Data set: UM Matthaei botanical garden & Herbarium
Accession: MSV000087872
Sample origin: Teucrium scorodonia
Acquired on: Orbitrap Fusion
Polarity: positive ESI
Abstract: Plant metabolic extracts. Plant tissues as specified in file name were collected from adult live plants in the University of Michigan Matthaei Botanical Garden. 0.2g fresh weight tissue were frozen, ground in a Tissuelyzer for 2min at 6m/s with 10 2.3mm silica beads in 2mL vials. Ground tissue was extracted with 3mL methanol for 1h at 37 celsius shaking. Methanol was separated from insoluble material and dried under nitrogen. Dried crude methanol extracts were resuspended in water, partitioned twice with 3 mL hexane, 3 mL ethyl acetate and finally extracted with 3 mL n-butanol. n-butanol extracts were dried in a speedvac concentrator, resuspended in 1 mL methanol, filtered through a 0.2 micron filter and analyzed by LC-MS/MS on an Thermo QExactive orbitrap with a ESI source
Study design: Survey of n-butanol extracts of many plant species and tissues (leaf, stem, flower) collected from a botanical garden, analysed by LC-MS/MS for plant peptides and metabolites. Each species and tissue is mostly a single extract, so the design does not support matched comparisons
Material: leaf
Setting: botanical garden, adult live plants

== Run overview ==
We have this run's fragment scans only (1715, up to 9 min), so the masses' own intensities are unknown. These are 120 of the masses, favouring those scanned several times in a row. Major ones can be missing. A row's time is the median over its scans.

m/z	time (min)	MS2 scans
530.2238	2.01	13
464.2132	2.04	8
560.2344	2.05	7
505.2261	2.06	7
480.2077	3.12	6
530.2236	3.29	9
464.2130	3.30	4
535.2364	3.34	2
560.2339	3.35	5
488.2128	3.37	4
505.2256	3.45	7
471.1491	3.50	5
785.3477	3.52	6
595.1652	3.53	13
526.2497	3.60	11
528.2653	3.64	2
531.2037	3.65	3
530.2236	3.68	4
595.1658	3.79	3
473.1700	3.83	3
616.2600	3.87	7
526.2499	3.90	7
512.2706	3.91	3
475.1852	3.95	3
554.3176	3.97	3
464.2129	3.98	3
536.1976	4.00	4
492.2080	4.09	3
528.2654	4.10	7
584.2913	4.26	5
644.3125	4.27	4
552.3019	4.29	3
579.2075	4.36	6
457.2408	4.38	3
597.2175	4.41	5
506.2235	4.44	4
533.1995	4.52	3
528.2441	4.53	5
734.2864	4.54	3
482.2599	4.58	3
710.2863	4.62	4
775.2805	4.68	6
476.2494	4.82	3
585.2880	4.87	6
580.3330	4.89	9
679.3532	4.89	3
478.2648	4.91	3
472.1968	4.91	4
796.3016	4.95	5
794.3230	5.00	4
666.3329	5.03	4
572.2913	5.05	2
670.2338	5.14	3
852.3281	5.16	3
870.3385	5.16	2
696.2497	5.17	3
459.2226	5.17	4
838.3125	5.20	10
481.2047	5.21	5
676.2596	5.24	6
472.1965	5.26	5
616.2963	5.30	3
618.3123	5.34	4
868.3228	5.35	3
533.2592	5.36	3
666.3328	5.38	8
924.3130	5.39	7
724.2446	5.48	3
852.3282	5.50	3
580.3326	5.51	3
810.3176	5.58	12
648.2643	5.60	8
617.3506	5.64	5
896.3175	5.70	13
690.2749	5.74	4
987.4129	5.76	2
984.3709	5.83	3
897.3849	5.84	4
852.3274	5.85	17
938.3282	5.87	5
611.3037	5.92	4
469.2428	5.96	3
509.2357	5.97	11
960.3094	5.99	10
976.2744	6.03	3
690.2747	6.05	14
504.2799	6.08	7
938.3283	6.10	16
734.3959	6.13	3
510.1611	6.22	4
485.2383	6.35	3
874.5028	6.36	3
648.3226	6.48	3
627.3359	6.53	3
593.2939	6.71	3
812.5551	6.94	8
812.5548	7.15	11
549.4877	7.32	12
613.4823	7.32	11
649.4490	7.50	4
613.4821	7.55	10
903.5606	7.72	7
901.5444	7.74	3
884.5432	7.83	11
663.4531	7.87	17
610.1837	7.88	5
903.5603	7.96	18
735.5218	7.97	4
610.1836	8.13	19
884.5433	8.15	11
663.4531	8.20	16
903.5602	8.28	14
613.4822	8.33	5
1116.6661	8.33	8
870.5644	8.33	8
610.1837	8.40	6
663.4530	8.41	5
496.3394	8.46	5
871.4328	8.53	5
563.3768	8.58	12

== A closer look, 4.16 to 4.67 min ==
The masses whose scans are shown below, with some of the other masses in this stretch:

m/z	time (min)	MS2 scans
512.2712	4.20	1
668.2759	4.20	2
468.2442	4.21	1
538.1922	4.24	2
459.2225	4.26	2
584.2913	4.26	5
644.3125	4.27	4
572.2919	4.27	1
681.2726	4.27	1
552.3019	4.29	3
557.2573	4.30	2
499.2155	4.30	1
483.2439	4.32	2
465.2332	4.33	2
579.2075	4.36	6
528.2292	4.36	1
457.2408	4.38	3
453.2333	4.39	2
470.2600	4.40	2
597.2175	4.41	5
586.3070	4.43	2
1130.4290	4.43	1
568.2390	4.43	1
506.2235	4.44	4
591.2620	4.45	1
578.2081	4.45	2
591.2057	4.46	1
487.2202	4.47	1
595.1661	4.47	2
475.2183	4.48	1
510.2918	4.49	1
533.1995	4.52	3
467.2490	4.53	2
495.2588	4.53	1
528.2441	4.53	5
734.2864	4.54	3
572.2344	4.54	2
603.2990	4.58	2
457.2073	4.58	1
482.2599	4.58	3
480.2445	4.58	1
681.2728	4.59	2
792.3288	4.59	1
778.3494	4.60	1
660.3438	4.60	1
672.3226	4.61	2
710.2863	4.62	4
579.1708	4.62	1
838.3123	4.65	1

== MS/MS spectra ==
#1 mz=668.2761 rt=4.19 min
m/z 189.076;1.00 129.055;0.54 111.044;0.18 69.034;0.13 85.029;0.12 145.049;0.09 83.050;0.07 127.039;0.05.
C28H46NO17+; most likely C28H42O17 as [M+NH4]+. No structure assigned. Estimated probability 0.99.
Peaks:
- 69.034 C4H5O+
- 83.050 C5H7O+
- 85.029 C4H5O2+
- 111.044 C6H7O2+
- 129.055 C6H9O3+
- 145.049 C6H9O4+
- 189.076 C8H13O5+

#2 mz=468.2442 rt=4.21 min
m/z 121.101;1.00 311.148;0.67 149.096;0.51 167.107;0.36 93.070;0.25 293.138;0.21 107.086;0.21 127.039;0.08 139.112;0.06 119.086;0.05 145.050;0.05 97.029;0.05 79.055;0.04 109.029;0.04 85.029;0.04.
Ion formula probably C20H38NO11+. This ion alone may not settle the call. Estimated probability 0.80.
Peaks:
- 79.055 C6H7+
- 85.029 C4H5O2+
- 93.070 C7H9+
- 97.029 C5H5O2+
- 107.086 C8H11+
- 109.029 C6H5O2+
- 119.086 C9H11+
- 121.101 C9H13+
- 139.112 C9H15O+
- 145.050 C6H9O4+
- 149.096 C10H13O+
- 167.107 C10H15O2+

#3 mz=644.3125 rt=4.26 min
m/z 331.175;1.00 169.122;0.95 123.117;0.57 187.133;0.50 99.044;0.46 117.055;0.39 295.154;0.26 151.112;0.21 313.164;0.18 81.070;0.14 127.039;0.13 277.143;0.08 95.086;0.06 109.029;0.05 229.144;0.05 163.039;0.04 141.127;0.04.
Ion formula C27H50NO16+; adduct and structure open. Estimated probability 1.00.
Peaks:
- 81.070 C6H9+
- 95.086 C7H11+
- 99.044 C5H7O2+
- 109.029 C6H5O2+
- 117.055 C5H9O3+
- 123.117 C9H15+
- 141.127 C9H17O+
- 151.112 C10H15O+
- 163.039 C9H7O3+
- 169.122 C10H17O2+
- 187.133 C10H19O3+
- 229.144 C12H21O4+
- 277.143 C16H21O4+
- 295.154 C16H23O5+
- 313.164 C16H25O6+
- 331.175 C16H27O7+

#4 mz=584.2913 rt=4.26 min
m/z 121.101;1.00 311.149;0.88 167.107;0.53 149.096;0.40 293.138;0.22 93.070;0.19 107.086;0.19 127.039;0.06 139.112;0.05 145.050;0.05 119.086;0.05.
C25H46NO14+; most likely C25H42O14 as [M+NH4]+. No structure assigned. Estimated probability 0.97.
Peaks:
- 93.070 C7H9+
- 107.086 C8H11+
- 119.086 C9H11+
- 121.101 C9H13+
- 139.112 C9H15O+
- 145.050 C6H9O4+
- 149.096 C10H13O+
- 167.107 C10H15O2+
- 293.138 C16H21O5+
- 311.149 C16H23O6+

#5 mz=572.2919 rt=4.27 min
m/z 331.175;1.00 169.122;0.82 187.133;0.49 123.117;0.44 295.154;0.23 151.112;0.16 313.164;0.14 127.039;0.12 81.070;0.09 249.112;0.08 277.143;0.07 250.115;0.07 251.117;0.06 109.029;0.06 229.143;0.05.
Ion formula probably C24H46NO14+. This ion alone may not settle the call. Estimated probability 0.71.
Peaks:
- 81.070 C6H9+
- 109.029 C6H5O2+
- 123.117 C9H15+
- 151.112 C10H15O+
- 169.122 C10H17O2+
- 187.133 C10H19O3+
- 229.143 C12H21O4+
- 249.112 C14H17O4+
- 277.143 C16H21O4+
- 295.154 C16H23O5+
- 313.164 C16H25O6+
- 331.175 C16H27O7+

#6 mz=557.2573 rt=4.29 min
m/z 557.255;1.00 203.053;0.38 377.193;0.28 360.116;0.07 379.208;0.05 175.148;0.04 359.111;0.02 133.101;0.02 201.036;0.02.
Tentatively CC1=C(C=CC(C)OC2OC(CO)C(O)C(O)C2O)C(C)(C)CC(OC2OC(CO)C(O)C(O)C2O)C1 or a related isomer (C25H42O12, [M+Na]+). Estimated probability 0.59. Likely class: Prenol lipids.
Peaks:
- 133.101 C10H13+
- 175.148 C13H19+
- 203.053 C6H12NaO6+
- 377.193 C19H30NaO6+
- 379.208 C19H32NaO6+
- 557.255 C25H42NaO12+ precursor

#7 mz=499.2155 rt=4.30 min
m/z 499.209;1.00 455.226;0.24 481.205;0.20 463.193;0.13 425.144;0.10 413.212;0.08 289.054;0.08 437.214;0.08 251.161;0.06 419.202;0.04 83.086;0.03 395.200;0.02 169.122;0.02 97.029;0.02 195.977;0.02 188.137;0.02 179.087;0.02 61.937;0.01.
Neutral losses: H2O to 481.205, CO2 to 455.226. Low-mass fragments fit 97.029 C5H5O2+, 83.086 C6H11+. Candidate ion formulas, none certain: C26H29F2N4O4+, score 0.22. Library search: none.

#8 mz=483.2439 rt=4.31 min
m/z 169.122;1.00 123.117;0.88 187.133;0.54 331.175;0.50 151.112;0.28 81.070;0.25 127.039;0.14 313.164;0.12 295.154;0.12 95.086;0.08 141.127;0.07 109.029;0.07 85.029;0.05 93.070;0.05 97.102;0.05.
C21H39O12+; most likely C21H38O12 as [M+H]+. No structure assigned. Estimated probability 0.97.
Peaks:
- 81.070 C6H9+
- 85.029 C4H5O2+
- 93.070 C7H9+
- 95.086 C7H11+
- 97.102 C7H13+
- 109.029 C6H5O2+
- 123.117 C9H15+
- 141.127 C9H17O+
- 151.112 C10H15O+
- 169.122 C10H17O2+
- 187.133 C10H19O3+
- 331.175 C16H27O7+

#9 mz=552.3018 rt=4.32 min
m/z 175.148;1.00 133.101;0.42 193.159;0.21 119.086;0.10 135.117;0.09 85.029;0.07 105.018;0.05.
Comes out with scan 6, and together they fit one molecule, C25H42O12, as [M+Na]+ there and [M+NH4]+ here. The ion is then C25H46NO12+.
Candidates for C25H42O12 [M+NH4]+, with the chance of each:
- CC1=C(C=CC(C)OC2OC(CO)C(O)C(O)C2O)C(C)(C)CC(OC2OC(CO)C(O)C(O)C2O)C1 23%
- 3-hydroxy-beta-ionol 3-[glucosyl-(1->6)-glucoside], CC1=C(C=CC(C)O)C(C)(C)CC(OC2OC(COC3OC(CO)C(O)C(O)C3O)C(O)C(O)C2O)C1 6%
- none of these 71%
Peaks:
- 85.029 C4H5O2+
- 105.018 C3H5O4+
- 119.086 C9H11+
- 133.101 C10H13+
- 135.117 C10H15+
- 175.148 C13H19+
- 193.159 C13H21O+

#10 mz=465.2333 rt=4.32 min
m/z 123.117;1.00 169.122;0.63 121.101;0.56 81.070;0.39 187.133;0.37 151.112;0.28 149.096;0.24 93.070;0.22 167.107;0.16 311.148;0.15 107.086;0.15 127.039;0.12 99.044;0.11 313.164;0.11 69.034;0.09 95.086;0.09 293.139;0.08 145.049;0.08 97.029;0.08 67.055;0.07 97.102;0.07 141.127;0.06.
Appears at about the same time as scan 8, and the two masses fit one molecule, C21H38O12, as [M+H]+ there and [M+H-H2O]+ here. The ion is then C21H37O11+.
Peaks:
- 81.070 C6H9+
- 93.070 C7H9+
- 95.086 C7H11+
- 97.029 C5H5O2+
- 97.102 C7H13+
- 99.044 C5H7O2+
- 107.086 C8H11+
- 121.101 C9H13+
- 123.117 C9H15+
- 141.127 C9H17O+
- 145.049 C6H9O4+
- 149.096 C10H13O+
- 151.112 C10H15O+
- 169.122 C10H17O2+
- 187.133 C10H19O3+
- 313.164 C16H25O6+

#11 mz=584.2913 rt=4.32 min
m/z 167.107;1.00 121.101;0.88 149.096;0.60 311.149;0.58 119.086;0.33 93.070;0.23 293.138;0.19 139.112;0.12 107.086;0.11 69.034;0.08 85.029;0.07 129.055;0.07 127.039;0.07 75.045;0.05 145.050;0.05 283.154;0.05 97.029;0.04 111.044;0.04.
C25H46NO14+; most likely C25H42O14 as [M+NH4]+. No structure assigned. Estimated probability 0.96.
Peaks:
- 69.034 C4H5O+
- 75.045 C3H7O2+
- 85.029 C4H5O2+
- 93.070 C7H9+
- 97.029 C5H5O2+
- 107.086 C8H11+
- 111.044 C6H7O2+
- 119.086 C9H11+
- 121.101 C9H13+
- 129.055 C6H9O3+
- 139.112 C9H15O+
- 145.050 C6H9O4+
- 149.096 C10H13O+
- 167.107 C10H15O2+
- 283.154 C15H23O5+
- 293.138 C16H21O5+
- 311.149 C16H23O6+

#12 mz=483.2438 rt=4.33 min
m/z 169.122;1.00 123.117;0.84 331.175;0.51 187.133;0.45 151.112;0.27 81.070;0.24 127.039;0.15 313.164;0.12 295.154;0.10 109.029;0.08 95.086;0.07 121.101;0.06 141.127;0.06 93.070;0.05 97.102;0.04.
C21H39O12+; most likely C21H38O12 as [M+H]+. No structure assigned. Estimated probability 0.97.
Peaks:
- 81.070 C6H9+
- 93.070 C7H9+
- 95.086 C7H11+
- 97.102 C7H13+
- 109.029 C6H5O2+
- 121.101 C9H13+
- 123.117 C9H15+
- 141.127 C9H17O+
- 151.112 C10H15O+
- 169.122 C10H17O2+
- 187.133 C10H19O3+
- 331.175 C16H27O7+

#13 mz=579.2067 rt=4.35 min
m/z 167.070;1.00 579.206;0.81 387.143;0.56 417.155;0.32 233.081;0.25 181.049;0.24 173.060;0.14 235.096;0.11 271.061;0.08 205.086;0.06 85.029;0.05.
Ion formula C28H35O13+; adduct and structure open. Estimated probability 1.00. Likely class: Lignan glycosides.
Candidates for C28H36O14 [M+H-H2O]+, with the chance of each:
- COc1cc(C2OCC3(OC4OC(CO)C(O)C(O)C4O)C(c4cc(OC)c(O)c(OC)c4)OCC23)cc(OC)c1O 15%
- none of these 85%
Peaks:
- 85.029 C4H5O2+
- 167.070 C9H11O3+
- 173.060 C11H9O2+
- 181.049 C9H9O4+
- 205.086 C12H13O3+
- 233.081 C13H13O4+
- 235.096 C13H15O4+
- 271.061 C15H11O5+
- 387.143 C21H23O7+
- 417.155 C22H25O8+
- 579.206 C28H35O13+ precursor

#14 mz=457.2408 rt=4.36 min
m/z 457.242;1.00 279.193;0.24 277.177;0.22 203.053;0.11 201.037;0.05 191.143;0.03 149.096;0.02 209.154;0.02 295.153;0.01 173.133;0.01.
C21H38NaO9+; most likely C21H38O9 as [M+Na]+. No structure assigned. Estimated probability 0.97.
Peaks:
- 149.096 C10H13O+
- 173.133 C13H17+
- 191.143 C13H19O+
- 201.037 C6H10NaO6+
- 203.053 C6H12NaO6+
- 209.154 C13H21O2+
- 277.177 C15H26NaO3+
- 279.193 C15H28NaO3+
- 295.153 C14H24NaO5+
- 457.242 C21H38NaO9+ precursor

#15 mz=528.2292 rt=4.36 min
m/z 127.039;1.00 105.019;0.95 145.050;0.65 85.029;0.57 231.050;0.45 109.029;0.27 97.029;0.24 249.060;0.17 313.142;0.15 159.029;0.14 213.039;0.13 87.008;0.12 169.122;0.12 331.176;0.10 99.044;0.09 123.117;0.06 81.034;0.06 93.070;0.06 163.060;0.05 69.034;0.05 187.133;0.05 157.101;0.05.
C21H38NO14+; most likely C21H34O14 as [M+NH4]+. No structure assigned. Estimated probability 0.98.
Peaks:
- 69.034 C4H5O+
- 81.034 C5H5O+
- 85.029 C4H5O2+
- 87.008 C3H3O3+
- 93.070 C7H9+
- 97.029 C5H5O2+
- 99.044 C5H7O2+
- 105.019 C3H5O4+
- 109.029 C6H5O2+
- 123.117 C9H15+
- 145.050 C6H9O4+
- 157.101 C12H13+
- 159.029 C6H7O5+
- 163.060 C6H11O5+
- 169.122 C10H17O2+
- 187.133 C10H19O3+
- 213.039 C9H9O6+
- 231.050 C9H11O7+
- 249.060 C9H13O8+
- 331.176 C16H27O7+

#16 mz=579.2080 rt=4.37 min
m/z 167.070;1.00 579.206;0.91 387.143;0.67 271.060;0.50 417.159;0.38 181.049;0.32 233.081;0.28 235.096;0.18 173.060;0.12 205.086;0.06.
Ion formula C28H35O13+; adduct and structure open. Estimated probability 1.00. Likely class: Lignan glycosides.
Candidates for C28H36O14 [M+H-H2O]+, with the chance of each:
- COc1cc(C2OCC3(OC4OC(CO)C(O)C(O)C4O)C(c4cc(OC)c(O)c(OC)c4)OCC23)cc(OC)c1O 15%
- none of these 85%
Peaks:
- 167.070 C9H11O3+
- 173.060 C11H9O2+
- 181.049 C9H9O4+
- 205.086 C12H13O3+
- 233.081 C13H13O4+
- 235.096 C13H15O4+
- 271.060 C15H11O5+
- 387.143 C21H23O7+
- 579.206 C28H35O13+ precursor

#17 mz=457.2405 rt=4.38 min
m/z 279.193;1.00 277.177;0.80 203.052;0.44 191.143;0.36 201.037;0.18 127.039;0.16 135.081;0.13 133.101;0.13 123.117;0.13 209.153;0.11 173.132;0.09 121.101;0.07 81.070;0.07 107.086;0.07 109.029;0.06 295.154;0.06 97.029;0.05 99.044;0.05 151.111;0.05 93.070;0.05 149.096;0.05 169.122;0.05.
Neutral losses: C6H12O6 to 277.177. Low-mass fragments fit 173.132 C13H17+, 133.101 C10H13+, 123.117 C9H15+, 121.101 C9H13+, 109.029 C6H5O2+, 107.086 C8H11+, 99.044 C5H7O2+, 97.029 C5H5O2+, 81.070 C6H9+. No confident formula. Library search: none.

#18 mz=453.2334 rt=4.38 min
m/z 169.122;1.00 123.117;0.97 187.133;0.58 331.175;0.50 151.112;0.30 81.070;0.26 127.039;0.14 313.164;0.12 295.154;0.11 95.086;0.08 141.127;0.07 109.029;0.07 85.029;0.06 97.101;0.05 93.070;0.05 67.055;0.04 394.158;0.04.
C20H37O11+; most likely C20H36O11 as [M+H]+. No structure assigned. Estimated probability 0.98. Likely class: Saccharolipids.
Peaks:
- 67.055 C5H7+
- 81.070 C6H9+
- 85.029 C4H5O2+
- 93.070 C7H9+
- 95.086 C7H11+
- 97.101 C7H13+
- 109.029 C6H5O2+
- 123.117 C9H15+
- 141.127 C9H17O+
- 151.112 C10H15O+
- 169.122 C10H17O2+
- 187.133 C10H19O3+
- 331.175 C16H27O7+

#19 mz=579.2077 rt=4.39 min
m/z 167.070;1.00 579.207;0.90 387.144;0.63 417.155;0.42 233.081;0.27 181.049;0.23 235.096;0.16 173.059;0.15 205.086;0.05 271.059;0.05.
Ion formula C28H35O13+; adduct and structure open. Estimated probability 1.00. Likely class: Lignan glycosides.
Peaks:
- 167.070 C9H11O3+
- 173.059 C11H9O2+
- 181.049 C9H9O4+
- 205.086 C12H13O3+
- 233.081 C13H13O4+
- 235.096 C13H15O4+
- 271.059 C15H11O5+
- 387.144 C21H23O7+
- 417.155 C22H25O8+
- 579.207 C28H35O13+ precursor

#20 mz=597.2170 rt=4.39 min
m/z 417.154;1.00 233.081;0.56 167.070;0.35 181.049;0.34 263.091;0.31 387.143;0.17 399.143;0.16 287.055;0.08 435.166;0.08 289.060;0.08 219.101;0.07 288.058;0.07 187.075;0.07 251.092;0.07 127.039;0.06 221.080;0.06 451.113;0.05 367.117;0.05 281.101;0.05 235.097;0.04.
Tentatively COc1cc(C(=O)C2COC(c3cc(OC)c(OC4OC(CO)C(O)C(O)C4O)c(OC)c3)C2CO)cc(OC)c1O or a related isomer (C28H36O14, [M+H]+). Estimated probability 0.52. Likely class: Lignan glycosides.
Peaks:
- 167.070 C9H11O3+
- 181.049 C9H9O4+
- 187.075 C12H11O2+
- 219.101 C13H15O3+
- 221.080 C12H13O4+
- 233.081 C13H13O4+
- 235.097 C13H15O4+
- 251.092 C13H15O5+
- 263.091 C14H15O5+
- 281.101 C14H17O6+
- 287.055 C15H11O6+
- 387.143 C21H23O7+
- 399.143 C22H23O7+
- 417.154 C22H25O8+
- 435.166 C22H27O9+

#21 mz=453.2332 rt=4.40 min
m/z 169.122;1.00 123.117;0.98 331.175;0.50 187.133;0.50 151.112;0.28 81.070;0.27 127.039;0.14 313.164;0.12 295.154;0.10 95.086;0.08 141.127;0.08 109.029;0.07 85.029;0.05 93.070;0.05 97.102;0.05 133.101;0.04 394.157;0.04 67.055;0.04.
C20H37O11+; most likely C20H36O11 as [M+H]+. No structure assigned. Estimated probability 0.98. Likely class: Saccharolipids.
Peaks:
- 67.055 C5H7+
- 81.070 C6H9+
- 85.029 C4H5O2+
- 93.070 C7H9+
- 95.086 C7H11+
- 97.102 C7H13+
- 109.029 C6H5O2+
- 123.117 C9H15+
- 133.101 C10H13+
- 141.127 C9H17O+
- 151.112 C10H15O+
- 169.122 C10H17O2+
- 187.133 C10H19O3+
- 331.175 C16H27O7+

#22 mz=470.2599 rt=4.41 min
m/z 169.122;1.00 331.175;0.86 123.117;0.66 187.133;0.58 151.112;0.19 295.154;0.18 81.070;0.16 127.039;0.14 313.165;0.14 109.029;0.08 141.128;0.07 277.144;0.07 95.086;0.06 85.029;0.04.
Elutes with scan 18, and together they fit one molecule, C20H36O11, as [M+H]+ there and [M+NH4]+ here. That would make the ion C20H40NO11+.
Peaks:
- 81.070 C6H9+
- 85.029 C4H5O2+
- 95.086 C7H11+
- 109.029 C6H5O2+
- 123.117 C9H15+
- 141.128 C9H17O+
- 151.112 C10H15O+
- 169.122 C10H17O2+
- 187.133 C10H19O3+

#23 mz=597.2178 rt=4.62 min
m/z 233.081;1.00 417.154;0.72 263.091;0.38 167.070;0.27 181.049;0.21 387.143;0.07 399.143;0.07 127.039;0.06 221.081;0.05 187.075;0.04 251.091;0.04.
Tentatively COc1cc(C(=O)C2COC(c3cc(OC)c(OC4OC(CO)C(O)C(O)C4O)c(OC)c3)C2CO)cc(OC)c1O or a related isomer (C28H36O14, [M+H]+). Estimated probability 0.52. Likely class: Lignan glycosides.
Peaks:
- 167.070 C9H11O3+
- 181.049 C9H9O4+
- 187.075 C12H11O2+
- 221.081 C12H13O4+
- 233.081 C13H13O4+
- 251.091 C13H15O5+
- 263.091 C14H15O5+
- 387.143 C21H23O7+
- 399.143 C22H23O7+
- 417.154 C22H25O8+

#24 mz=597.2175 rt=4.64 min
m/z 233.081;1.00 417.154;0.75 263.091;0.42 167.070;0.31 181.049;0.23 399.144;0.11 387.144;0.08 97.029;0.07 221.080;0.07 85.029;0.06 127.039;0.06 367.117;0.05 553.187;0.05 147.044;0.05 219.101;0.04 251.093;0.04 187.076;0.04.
Tentatively COc1cc(C(=O)C2COC(c3cc(OC)c(OC4OC(CO)C(O)C(O)C4O)c(OC)c3)C2CO)cc(OC)c1O or a related isomer (C28H36O14, [M+H]+). Estimated probability 0.52. Likely class: Lignan glycosides.
Peaks:
- 85.029 C4H5O2+
- 97.029 C5H5O2+
- 147.044 C9H7O2+
- 167.070 C9H11O3+
- 181.049 C9H9O4+
- 187.076 C12H11O2+
- 219.101 C13H15O3+
- 221.080 C12H13O4+
- 233.081 C13H13O4+
- 251.093 C13H15O5+
- 263.091 C14H15O5+
- 387.144 C21H23O7+
- 399.144 C22H23O7+
- 417.154 C22H25O8+

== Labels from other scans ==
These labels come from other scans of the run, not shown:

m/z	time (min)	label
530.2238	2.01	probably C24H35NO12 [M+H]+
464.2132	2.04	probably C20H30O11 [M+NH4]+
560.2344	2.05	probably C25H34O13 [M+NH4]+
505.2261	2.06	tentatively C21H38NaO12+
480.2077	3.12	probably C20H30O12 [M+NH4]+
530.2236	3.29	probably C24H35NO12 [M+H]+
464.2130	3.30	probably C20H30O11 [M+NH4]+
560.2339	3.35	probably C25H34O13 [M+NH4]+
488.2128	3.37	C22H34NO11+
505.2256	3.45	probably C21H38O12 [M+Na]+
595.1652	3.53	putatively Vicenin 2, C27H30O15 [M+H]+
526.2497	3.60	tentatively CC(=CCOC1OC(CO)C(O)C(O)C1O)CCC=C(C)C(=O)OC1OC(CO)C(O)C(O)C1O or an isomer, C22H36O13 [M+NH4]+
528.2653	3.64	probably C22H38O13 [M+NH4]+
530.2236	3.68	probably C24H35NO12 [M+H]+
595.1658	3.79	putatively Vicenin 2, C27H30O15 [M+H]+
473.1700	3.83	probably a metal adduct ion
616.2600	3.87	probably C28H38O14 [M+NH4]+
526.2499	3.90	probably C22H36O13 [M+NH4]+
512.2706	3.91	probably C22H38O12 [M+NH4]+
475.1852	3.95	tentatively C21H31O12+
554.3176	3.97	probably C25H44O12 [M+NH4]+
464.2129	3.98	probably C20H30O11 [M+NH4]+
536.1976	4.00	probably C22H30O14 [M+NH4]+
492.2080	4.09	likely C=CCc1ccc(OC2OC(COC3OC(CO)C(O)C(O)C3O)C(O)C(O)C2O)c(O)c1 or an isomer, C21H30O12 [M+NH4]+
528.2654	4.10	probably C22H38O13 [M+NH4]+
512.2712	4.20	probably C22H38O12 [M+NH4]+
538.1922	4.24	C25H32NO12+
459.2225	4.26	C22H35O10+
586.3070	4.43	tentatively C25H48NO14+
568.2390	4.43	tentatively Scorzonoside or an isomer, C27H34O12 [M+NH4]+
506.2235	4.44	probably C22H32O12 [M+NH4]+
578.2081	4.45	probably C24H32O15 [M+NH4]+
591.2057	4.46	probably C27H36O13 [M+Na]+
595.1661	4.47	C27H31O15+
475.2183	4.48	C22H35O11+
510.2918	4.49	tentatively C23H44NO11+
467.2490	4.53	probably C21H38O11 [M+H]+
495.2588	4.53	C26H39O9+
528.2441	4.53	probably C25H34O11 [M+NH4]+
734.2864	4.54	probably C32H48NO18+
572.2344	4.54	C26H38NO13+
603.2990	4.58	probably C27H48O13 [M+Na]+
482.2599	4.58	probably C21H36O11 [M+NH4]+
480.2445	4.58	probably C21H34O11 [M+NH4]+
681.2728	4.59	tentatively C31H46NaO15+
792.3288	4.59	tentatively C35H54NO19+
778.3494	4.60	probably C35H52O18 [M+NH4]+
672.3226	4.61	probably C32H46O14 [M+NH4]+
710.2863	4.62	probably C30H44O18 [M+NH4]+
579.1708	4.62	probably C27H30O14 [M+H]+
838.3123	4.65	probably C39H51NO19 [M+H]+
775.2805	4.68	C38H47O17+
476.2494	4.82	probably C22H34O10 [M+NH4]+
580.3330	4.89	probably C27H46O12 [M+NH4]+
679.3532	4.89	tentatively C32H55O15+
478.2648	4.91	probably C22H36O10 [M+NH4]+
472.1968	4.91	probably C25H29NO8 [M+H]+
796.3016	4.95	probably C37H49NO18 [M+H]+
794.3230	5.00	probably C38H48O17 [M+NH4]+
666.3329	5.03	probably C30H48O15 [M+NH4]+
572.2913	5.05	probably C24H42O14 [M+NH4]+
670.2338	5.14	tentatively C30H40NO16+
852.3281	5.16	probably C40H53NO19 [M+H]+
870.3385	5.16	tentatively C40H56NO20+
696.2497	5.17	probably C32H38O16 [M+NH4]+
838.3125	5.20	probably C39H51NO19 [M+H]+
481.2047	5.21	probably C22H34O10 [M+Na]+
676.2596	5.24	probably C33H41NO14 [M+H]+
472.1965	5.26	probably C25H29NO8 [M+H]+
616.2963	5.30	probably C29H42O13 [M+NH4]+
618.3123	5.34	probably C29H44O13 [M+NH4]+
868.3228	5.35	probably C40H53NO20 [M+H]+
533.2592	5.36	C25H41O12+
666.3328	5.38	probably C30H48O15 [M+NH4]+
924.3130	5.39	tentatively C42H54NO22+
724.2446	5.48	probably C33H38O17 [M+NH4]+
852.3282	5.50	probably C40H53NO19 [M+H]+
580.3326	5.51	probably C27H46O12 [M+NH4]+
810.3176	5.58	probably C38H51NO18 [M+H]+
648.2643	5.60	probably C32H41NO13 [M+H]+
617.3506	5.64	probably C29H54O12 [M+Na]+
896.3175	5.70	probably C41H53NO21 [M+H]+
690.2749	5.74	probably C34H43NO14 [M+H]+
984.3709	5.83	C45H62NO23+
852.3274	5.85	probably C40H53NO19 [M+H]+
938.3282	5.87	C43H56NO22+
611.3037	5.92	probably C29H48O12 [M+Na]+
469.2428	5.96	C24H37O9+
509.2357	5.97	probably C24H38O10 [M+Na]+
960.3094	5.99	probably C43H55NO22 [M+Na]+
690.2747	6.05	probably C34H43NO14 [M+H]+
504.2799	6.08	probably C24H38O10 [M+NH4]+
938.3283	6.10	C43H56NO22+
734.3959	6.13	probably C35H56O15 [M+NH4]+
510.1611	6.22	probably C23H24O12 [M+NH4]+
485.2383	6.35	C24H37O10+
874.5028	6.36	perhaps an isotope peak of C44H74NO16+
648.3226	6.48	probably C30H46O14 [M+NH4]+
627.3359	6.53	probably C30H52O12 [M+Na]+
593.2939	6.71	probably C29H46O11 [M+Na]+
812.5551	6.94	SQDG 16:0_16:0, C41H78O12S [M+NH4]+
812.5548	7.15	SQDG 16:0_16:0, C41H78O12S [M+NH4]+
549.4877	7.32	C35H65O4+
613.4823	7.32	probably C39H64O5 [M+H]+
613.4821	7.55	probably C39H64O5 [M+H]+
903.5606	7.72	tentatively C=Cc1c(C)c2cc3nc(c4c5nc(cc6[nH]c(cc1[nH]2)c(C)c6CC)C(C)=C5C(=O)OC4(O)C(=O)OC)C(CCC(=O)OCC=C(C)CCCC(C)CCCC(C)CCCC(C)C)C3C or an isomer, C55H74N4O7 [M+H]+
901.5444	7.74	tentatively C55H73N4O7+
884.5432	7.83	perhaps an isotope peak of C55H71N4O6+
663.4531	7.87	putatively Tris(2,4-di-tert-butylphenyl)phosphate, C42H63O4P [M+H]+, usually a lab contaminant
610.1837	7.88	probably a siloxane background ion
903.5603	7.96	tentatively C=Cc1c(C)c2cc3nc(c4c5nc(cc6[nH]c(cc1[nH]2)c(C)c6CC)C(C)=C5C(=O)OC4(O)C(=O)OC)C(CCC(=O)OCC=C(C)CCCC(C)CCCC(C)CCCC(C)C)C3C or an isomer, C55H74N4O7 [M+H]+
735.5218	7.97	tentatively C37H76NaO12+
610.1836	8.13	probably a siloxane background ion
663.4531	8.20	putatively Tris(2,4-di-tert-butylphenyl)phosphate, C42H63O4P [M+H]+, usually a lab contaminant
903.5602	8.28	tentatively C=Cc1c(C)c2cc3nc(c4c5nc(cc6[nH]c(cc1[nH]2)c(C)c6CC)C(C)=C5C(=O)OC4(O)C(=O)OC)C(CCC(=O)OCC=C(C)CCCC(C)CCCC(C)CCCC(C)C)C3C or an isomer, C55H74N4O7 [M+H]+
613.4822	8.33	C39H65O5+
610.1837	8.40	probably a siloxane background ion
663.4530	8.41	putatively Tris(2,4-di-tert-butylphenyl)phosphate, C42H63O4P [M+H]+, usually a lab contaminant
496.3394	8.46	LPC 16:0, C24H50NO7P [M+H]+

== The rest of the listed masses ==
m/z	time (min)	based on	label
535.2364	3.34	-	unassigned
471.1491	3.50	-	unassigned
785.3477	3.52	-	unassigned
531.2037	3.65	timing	probably [M+Na]+ of the molecule that gives 526.2497 (C22H36O13)
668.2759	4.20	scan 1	probably C28H42O17 [M+NH4]+
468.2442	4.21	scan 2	tentatively C20H38NO11+
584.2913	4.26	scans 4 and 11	probably C25H42O14 [M+NH4]+
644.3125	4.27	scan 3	C27H50NO16+
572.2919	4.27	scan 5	tentatively C24H46NO14+
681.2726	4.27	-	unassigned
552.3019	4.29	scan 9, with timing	probably [M+NH4]+ of the molecule that gives 557.2573 (C25H42O12)
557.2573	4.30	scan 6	tentatively CC1=C(C=CC(C)OC2OC(CO)C(O)C(O)C2O)C(C)(C)CC(OC2OC(CO)C(O)C(O)C2O)C1 or an isomer, C25H42O12 [M+Na]+
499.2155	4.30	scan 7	unassigned
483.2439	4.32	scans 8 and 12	probably C21H38O12 [M+H]+
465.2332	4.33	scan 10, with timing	probably [M+H-H2O]+ of the molecule that gives 483.2439 (C21H38O12)
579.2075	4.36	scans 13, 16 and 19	C28H35O13+
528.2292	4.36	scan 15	probably C21H34O14 [M+NH4]+
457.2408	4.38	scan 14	probably C21H38O9 [M+Na]+
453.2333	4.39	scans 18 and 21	probably C20H36O11 [M+H]+
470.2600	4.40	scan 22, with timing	probably [M+NH4]+ of the molecule that gives 453.2333 (C20H36O11)
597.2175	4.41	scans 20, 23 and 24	tentatively COc1cc(C(=O)C2COC(c3cc(OC)c(OC4OC(CO)C(O)C(O)C4O)c(OC)c3)C2CO)cc(OC)c1O or an isomer, C28H36O14 [M+H]+
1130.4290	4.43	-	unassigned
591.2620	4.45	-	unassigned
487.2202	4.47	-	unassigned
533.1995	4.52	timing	probably [M+Na]+ of the molecule that gives 528.2441 (C25H34O11)
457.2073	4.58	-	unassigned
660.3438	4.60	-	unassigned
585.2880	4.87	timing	probably [M+Na]+ of the molecule that gives 580.3330 (C27H46O12)
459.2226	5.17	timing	probably [M+H]+ of the molecule that gives 481.2047 (C22H34O10)
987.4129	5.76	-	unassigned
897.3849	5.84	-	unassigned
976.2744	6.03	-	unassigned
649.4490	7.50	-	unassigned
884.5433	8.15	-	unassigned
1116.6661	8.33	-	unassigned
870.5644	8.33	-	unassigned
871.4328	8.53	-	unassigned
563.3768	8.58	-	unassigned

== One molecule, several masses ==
- At 3.60 min, 2 masses probably come from one molecule, tentatively CC(=CCOC1OC(CO)C(O)C(O)C1O)CCC=C(C)C(=O)OC1OC(CO)C(O)C(O)C1O or an isomer (C22H36O13): 526.2497 [M+NH4]+ and 531.2037 [M+Na]+.
- At 4.30 min, 2 masses probably come from one molecule, tentatively CC1=C(C=CC(C)OC2OC(CO)C(O)C(O)C2O)C(C)(C)CC(OC2OC(CO)C(O)C(O)C2O)C1 or an isomer (C25H42O12): 557.2573 [M+Na]+ and 552.3019 [M+NH4]+.
- At 4.32 min, 2 masses probably come from one molecule, C21H38O12: 483.2439 [M+H]+ and 465.2332 [M+H-H2O]+.
- At 4.39 min, 2 masses probably come from one molecule, C20H36O11: 453.2333 [M+H]+ and 470.2600 [M+NH4]+.
- At 4.53 min, 2 masses probably come from one molecule, C25H34O11: 528.2441 [M+NH4]+ and 533.1995 [M+Na]+.
- At 4.89 min, 2 masses probably come from one molecule, C27H46O12: 580.3330 [M+NH4]+ and 585.2880 [M+Na]+.
- At 5.21 min, 2 masses probably come from one molecule, C22H34O10: 481.2047 [M+Na]+ and 459.2226 [M+H]+.